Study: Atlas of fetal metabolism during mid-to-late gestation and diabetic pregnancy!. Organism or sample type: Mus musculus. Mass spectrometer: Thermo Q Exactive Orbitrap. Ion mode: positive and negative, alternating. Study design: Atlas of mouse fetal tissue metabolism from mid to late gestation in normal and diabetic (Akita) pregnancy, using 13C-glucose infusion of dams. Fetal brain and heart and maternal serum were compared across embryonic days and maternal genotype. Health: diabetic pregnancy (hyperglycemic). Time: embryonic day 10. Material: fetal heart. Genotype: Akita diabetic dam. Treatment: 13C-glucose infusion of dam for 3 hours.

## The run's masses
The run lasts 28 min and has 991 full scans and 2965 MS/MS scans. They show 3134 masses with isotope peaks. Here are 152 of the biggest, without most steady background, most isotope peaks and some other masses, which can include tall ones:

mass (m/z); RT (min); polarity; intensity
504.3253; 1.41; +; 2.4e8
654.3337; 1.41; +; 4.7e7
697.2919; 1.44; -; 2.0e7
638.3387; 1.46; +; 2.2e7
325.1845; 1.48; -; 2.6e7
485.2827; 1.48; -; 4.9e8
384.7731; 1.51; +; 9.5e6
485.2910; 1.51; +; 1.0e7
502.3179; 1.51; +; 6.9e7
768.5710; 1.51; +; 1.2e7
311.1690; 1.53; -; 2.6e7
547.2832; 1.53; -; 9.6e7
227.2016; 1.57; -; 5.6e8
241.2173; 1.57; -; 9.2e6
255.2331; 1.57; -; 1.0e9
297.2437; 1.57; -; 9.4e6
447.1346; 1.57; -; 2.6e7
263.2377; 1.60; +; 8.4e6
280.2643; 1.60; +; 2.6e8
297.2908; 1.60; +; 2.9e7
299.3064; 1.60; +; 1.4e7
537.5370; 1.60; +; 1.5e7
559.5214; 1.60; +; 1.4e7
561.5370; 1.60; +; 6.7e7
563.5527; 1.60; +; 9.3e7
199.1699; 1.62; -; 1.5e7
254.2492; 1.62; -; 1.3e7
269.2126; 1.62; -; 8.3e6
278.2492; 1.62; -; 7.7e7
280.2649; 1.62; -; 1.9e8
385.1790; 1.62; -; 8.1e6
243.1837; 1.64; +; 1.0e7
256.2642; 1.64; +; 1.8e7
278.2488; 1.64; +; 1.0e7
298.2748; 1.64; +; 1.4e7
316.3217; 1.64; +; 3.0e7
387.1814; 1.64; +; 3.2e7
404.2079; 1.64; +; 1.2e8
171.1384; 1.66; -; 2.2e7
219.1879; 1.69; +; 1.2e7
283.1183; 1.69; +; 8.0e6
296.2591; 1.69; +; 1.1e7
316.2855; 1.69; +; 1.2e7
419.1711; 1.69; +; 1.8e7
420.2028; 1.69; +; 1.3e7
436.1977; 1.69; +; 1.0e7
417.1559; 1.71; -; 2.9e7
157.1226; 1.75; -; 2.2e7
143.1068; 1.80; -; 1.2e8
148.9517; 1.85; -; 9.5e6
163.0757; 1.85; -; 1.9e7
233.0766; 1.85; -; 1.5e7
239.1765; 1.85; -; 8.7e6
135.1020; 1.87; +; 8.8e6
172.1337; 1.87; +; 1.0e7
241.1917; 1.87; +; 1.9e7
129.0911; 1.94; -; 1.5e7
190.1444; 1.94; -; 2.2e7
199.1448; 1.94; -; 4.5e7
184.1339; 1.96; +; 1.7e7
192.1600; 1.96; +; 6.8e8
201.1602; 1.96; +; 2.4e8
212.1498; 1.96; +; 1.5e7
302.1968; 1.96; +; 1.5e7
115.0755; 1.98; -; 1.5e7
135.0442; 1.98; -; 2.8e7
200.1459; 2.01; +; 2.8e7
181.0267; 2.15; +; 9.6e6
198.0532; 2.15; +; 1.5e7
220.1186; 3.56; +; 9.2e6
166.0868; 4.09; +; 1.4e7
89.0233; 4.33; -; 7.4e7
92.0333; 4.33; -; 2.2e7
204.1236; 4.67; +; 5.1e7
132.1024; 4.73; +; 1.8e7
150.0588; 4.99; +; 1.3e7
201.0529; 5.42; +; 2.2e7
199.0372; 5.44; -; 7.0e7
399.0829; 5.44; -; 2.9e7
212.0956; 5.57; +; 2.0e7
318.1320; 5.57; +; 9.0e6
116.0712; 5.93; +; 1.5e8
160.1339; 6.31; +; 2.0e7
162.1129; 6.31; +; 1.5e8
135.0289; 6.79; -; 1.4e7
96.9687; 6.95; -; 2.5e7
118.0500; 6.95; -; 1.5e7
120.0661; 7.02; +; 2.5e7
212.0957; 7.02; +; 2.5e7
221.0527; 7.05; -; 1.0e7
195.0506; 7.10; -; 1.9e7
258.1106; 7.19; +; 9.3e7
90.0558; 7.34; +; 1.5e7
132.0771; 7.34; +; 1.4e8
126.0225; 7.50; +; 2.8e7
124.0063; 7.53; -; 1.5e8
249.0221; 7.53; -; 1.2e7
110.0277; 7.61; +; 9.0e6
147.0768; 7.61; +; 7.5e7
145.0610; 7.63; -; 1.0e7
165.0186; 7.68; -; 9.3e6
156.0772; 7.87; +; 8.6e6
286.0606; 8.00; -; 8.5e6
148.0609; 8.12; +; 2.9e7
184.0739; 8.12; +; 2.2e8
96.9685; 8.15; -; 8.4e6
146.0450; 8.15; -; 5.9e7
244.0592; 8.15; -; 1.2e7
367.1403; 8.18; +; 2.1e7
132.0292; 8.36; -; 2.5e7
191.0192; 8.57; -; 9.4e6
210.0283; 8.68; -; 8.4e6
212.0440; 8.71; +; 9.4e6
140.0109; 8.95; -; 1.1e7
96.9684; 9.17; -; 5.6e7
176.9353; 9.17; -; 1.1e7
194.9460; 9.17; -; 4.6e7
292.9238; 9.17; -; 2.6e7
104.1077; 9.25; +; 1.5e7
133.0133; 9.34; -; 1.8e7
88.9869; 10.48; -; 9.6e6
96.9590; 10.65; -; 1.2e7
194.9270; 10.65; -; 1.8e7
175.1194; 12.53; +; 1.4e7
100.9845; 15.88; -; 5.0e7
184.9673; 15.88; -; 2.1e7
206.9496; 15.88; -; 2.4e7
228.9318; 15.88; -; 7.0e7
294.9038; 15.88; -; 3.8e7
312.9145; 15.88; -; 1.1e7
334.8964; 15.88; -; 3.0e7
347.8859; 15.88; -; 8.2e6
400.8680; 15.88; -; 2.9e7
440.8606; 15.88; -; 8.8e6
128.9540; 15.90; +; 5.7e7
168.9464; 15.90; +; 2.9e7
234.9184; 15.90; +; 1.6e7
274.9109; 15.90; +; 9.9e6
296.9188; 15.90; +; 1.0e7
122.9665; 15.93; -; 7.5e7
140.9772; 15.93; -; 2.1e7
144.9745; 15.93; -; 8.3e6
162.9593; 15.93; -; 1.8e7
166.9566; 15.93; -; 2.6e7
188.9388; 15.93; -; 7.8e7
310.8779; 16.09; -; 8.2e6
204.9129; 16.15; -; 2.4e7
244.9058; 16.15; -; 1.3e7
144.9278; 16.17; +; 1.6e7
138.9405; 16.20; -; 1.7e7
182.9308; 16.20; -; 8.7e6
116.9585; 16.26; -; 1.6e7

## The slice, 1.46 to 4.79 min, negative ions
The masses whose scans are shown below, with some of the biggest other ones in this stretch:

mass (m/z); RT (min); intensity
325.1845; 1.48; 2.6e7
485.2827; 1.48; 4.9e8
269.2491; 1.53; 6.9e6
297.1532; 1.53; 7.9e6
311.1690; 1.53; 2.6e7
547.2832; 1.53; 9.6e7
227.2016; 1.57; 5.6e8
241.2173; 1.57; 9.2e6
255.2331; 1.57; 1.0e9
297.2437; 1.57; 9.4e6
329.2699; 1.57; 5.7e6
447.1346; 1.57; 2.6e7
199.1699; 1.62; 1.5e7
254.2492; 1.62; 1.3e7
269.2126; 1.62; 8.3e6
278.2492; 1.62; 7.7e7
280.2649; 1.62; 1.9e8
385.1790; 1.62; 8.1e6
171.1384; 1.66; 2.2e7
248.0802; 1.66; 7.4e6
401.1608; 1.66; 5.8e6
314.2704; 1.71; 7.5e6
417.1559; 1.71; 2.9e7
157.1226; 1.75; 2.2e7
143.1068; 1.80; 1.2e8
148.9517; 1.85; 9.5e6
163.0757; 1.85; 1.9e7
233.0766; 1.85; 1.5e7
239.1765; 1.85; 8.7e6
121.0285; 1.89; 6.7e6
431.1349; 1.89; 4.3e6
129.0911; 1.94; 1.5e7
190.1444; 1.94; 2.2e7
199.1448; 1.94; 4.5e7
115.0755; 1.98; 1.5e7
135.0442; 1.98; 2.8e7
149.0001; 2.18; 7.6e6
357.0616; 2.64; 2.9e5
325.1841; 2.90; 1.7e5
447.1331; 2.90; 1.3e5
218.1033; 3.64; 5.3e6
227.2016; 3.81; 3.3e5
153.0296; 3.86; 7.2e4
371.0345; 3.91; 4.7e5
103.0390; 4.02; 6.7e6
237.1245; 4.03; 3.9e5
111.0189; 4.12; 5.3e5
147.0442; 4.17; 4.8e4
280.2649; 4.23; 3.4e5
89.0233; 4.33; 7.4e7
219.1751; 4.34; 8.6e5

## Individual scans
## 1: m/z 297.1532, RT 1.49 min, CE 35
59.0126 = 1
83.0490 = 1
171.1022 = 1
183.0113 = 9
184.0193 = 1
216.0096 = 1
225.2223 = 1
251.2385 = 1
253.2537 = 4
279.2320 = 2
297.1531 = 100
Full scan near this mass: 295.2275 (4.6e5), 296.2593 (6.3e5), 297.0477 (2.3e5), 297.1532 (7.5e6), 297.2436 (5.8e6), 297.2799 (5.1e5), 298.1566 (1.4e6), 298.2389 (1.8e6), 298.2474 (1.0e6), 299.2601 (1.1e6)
The ion is C16H25O3S-. A better scan would help confirm this.

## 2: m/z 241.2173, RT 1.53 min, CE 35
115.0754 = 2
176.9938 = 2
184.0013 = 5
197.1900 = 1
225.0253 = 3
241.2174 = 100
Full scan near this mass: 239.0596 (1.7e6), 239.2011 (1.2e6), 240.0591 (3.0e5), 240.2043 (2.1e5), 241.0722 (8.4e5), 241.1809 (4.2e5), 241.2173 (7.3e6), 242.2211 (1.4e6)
The ion is C15H29O2-. A better scan would help confirm this.

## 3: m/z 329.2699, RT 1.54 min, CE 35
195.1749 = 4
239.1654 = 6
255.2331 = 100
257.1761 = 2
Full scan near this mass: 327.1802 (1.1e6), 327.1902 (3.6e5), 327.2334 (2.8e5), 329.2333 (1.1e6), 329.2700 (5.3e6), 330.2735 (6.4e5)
Tentative composition C19H37O4-.
Fragment ions: 255.2331 = C16H31O2- (C3H6O2 lost)

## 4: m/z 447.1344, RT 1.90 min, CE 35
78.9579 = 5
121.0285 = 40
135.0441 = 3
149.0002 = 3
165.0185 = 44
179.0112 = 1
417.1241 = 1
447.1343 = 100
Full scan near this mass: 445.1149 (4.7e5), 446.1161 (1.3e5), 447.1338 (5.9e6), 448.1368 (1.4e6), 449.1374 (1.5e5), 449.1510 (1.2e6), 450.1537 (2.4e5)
Formula candidates: C20H23N4O6S- 0.09.

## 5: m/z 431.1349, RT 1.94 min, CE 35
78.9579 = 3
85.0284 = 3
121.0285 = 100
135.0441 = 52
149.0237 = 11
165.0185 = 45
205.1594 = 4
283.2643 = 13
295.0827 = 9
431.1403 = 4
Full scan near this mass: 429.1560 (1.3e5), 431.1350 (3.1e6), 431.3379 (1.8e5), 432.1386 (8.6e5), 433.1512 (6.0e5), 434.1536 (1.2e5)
Formula candidates: C16H24N4O8P- 0.10.

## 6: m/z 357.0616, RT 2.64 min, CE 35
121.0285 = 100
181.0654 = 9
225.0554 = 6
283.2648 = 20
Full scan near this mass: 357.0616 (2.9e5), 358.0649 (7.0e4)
Formula candidates: C12H14N4O7P- 0.71. If right, neutral C12H15N4O7P, [M-H]-.

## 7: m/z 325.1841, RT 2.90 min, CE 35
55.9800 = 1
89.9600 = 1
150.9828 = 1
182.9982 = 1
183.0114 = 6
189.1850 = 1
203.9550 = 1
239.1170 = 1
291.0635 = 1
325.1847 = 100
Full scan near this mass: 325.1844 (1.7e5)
The ion is C18H29O3S-. A better scan would help confirm this.

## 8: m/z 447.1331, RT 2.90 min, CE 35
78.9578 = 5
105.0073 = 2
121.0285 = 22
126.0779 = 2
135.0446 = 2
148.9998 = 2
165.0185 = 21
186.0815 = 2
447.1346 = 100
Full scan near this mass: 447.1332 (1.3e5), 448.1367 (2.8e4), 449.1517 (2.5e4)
Formula candidates: C23H19N4O6- 0.09.

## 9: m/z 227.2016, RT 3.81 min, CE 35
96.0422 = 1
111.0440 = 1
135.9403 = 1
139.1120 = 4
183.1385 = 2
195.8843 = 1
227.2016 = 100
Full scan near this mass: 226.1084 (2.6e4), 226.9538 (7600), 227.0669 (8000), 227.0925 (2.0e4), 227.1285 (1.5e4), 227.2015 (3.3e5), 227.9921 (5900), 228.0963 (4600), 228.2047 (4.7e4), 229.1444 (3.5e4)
Tentative composition C14H27O2-. A better scan would help confirm this.

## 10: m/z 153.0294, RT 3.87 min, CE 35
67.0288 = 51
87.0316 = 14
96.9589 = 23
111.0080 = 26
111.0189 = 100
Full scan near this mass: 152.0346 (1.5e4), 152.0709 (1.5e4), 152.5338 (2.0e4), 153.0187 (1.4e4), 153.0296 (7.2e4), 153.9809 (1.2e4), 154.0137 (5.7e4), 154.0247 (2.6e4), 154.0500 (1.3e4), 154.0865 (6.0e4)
Reads as magnesium adduct ion (MgC6H6N2Na-).

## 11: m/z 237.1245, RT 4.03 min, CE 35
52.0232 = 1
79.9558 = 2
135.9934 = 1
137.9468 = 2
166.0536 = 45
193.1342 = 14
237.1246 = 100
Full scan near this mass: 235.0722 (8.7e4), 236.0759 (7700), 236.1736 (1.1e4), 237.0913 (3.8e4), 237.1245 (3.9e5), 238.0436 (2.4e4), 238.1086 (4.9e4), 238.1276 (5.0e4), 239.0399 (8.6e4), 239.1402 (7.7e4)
Tentative composition C12H17N2O3-. A better scan would help confirm this.

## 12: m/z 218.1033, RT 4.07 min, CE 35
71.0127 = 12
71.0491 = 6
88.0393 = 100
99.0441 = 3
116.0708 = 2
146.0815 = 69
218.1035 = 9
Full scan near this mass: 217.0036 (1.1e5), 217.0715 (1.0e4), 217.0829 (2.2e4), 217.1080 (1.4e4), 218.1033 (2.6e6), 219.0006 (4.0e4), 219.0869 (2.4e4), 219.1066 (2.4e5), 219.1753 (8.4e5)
pantothenic acid, CC(C)(CO)C(O)C(=O)NCCC(=O)O; C9H17NO5, [M-H]-. No standard was run.

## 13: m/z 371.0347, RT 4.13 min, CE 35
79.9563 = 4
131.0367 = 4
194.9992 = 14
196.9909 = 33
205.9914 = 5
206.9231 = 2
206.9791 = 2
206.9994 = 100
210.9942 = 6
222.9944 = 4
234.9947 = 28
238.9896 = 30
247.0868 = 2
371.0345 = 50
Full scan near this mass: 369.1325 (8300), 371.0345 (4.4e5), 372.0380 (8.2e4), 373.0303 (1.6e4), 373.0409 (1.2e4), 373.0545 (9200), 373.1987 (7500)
Ion C17H11N2O6S-, likely [M-H]- of C17H12N2O6S; structure open.

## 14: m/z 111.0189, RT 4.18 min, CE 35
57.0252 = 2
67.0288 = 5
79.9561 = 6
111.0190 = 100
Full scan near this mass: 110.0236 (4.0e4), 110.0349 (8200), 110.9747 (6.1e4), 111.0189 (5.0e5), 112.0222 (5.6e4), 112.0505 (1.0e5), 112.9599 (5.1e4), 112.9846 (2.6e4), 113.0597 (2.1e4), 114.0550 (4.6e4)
Reads as inorganic or metal-containing ion. A better scan would help confirm this.

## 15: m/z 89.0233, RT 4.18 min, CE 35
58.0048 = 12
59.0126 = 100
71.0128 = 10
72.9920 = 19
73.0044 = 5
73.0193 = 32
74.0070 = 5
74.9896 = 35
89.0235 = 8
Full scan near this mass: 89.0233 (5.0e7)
Losses from the precursor: H2O to 71.0128, CH2O to 59.0126.

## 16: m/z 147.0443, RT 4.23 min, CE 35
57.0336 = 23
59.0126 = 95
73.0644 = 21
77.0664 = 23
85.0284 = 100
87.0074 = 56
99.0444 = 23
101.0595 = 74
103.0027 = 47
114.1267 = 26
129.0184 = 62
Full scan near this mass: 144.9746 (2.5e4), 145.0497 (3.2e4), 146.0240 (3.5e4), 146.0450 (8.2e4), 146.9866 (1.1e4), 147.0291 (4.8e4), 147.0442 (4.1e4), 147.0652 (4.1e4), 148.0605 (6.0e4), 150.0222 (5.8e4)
Tentative composition C3H8N4OP-. Possibly formed in the source. The spectrum may be mixed.

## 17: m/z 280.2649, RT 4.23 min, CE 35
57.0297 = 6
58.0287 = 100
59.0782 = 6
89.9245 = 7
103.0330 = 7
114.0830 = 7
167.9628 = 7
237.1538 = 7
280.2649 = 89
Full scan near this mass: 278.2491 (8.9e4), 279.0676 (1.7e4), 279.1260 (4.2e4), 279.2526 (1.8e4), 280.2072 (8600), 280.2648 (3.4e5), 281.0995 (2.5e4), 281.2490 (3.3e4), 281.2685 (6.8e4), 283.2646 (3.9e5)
Tentative composition C18H34NO-.

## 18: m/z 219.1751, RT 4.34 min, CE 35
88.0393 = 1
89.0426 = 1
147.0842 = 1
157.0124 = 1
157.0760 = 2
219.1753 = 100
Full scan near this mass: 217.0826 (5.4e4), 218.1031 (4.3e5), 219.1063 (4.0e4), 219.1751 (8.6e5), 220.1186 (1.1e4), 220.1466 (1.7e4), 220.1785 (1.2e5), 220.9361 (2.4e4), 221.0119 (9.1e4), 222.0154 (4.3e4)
The ion is C15H23O-. A better scan would help confirm this.

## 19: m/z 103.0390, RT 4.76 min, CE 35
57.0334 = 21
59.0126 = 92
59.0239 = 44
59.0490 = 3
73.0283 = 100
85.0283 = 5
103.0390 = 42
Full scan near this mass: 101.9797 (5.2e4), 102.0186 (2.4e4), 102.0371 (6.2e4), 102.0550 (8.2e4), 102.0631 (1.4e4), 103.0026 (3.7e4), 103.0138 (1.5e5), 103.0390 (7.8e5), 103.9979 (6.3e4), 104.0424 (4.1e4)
Losses from the precursor: CH2O to 73.0283, CH2O2 to 57.0334.

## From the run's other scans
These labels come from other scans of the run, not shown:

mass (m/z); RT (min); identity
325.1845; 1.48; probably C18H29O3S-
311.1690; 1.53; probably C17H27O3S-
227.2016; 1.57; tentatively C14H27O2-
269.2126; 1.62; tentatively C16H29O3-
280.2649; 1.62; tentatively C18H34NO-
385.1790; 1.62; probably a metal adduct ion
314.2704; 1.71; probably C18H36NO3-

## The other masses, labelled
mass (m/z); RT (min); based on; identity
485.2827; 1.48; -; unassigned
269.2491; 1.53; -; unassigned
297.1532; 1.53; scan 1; probably C16H25O3S-
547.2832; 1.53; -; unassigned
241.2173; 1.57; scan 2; probably C15H29O2-
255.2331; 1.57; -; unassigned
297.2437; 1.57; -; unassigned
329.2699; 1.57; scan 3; tentatively C19H37O4-
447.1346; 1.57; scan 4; unassigned
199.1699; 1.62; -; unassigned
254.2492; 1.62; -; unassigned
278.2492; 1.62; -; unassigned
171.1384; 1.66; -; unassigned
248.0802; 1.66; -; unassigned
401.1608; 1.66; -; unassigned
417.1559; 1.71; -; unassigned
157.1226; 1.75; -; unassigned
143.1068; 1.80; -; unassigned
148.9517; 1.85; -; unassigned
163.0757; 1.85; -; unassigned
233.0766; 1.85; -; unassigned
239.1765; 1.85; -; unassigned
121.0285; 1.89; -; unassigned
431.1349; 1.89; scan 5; unassigned
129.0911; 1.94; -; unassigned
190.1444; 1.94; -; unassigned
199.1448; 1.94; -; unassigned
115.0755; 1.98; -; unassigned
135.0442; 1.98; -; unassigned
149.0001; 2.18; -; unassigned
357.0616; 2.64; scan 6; unassigned
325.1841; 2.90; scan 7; probably C18H29O3S-
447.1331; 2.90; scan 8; unassigned
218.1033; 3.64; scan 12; likely pantothenic acid, C9H17NO5 [M-H]-
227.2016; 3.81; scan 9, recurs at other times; tentatively C14H27O2- (perhaps background, or a peak's tail)
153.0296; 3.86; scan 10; probably a magnesium adduct ion
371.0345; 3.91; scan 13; probably C17H12N2O6S [M-H]-
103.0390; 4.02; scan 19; unassigned
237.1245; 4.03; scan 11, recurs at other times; tentatively C12H17N2O3- (perhaps background, or a peak's tail)
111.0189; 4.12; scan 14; probably an inorganic or metal-containing ion
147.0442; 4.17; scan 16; tentatively C3H8N4OP- (the spectrum may be mixed)
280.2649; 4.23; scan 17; tentatively C18H34NO-
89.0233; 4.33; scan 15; unassigned
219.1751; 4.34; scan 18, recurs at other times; probably C15H23O- (perhaps background, or a peak's tail)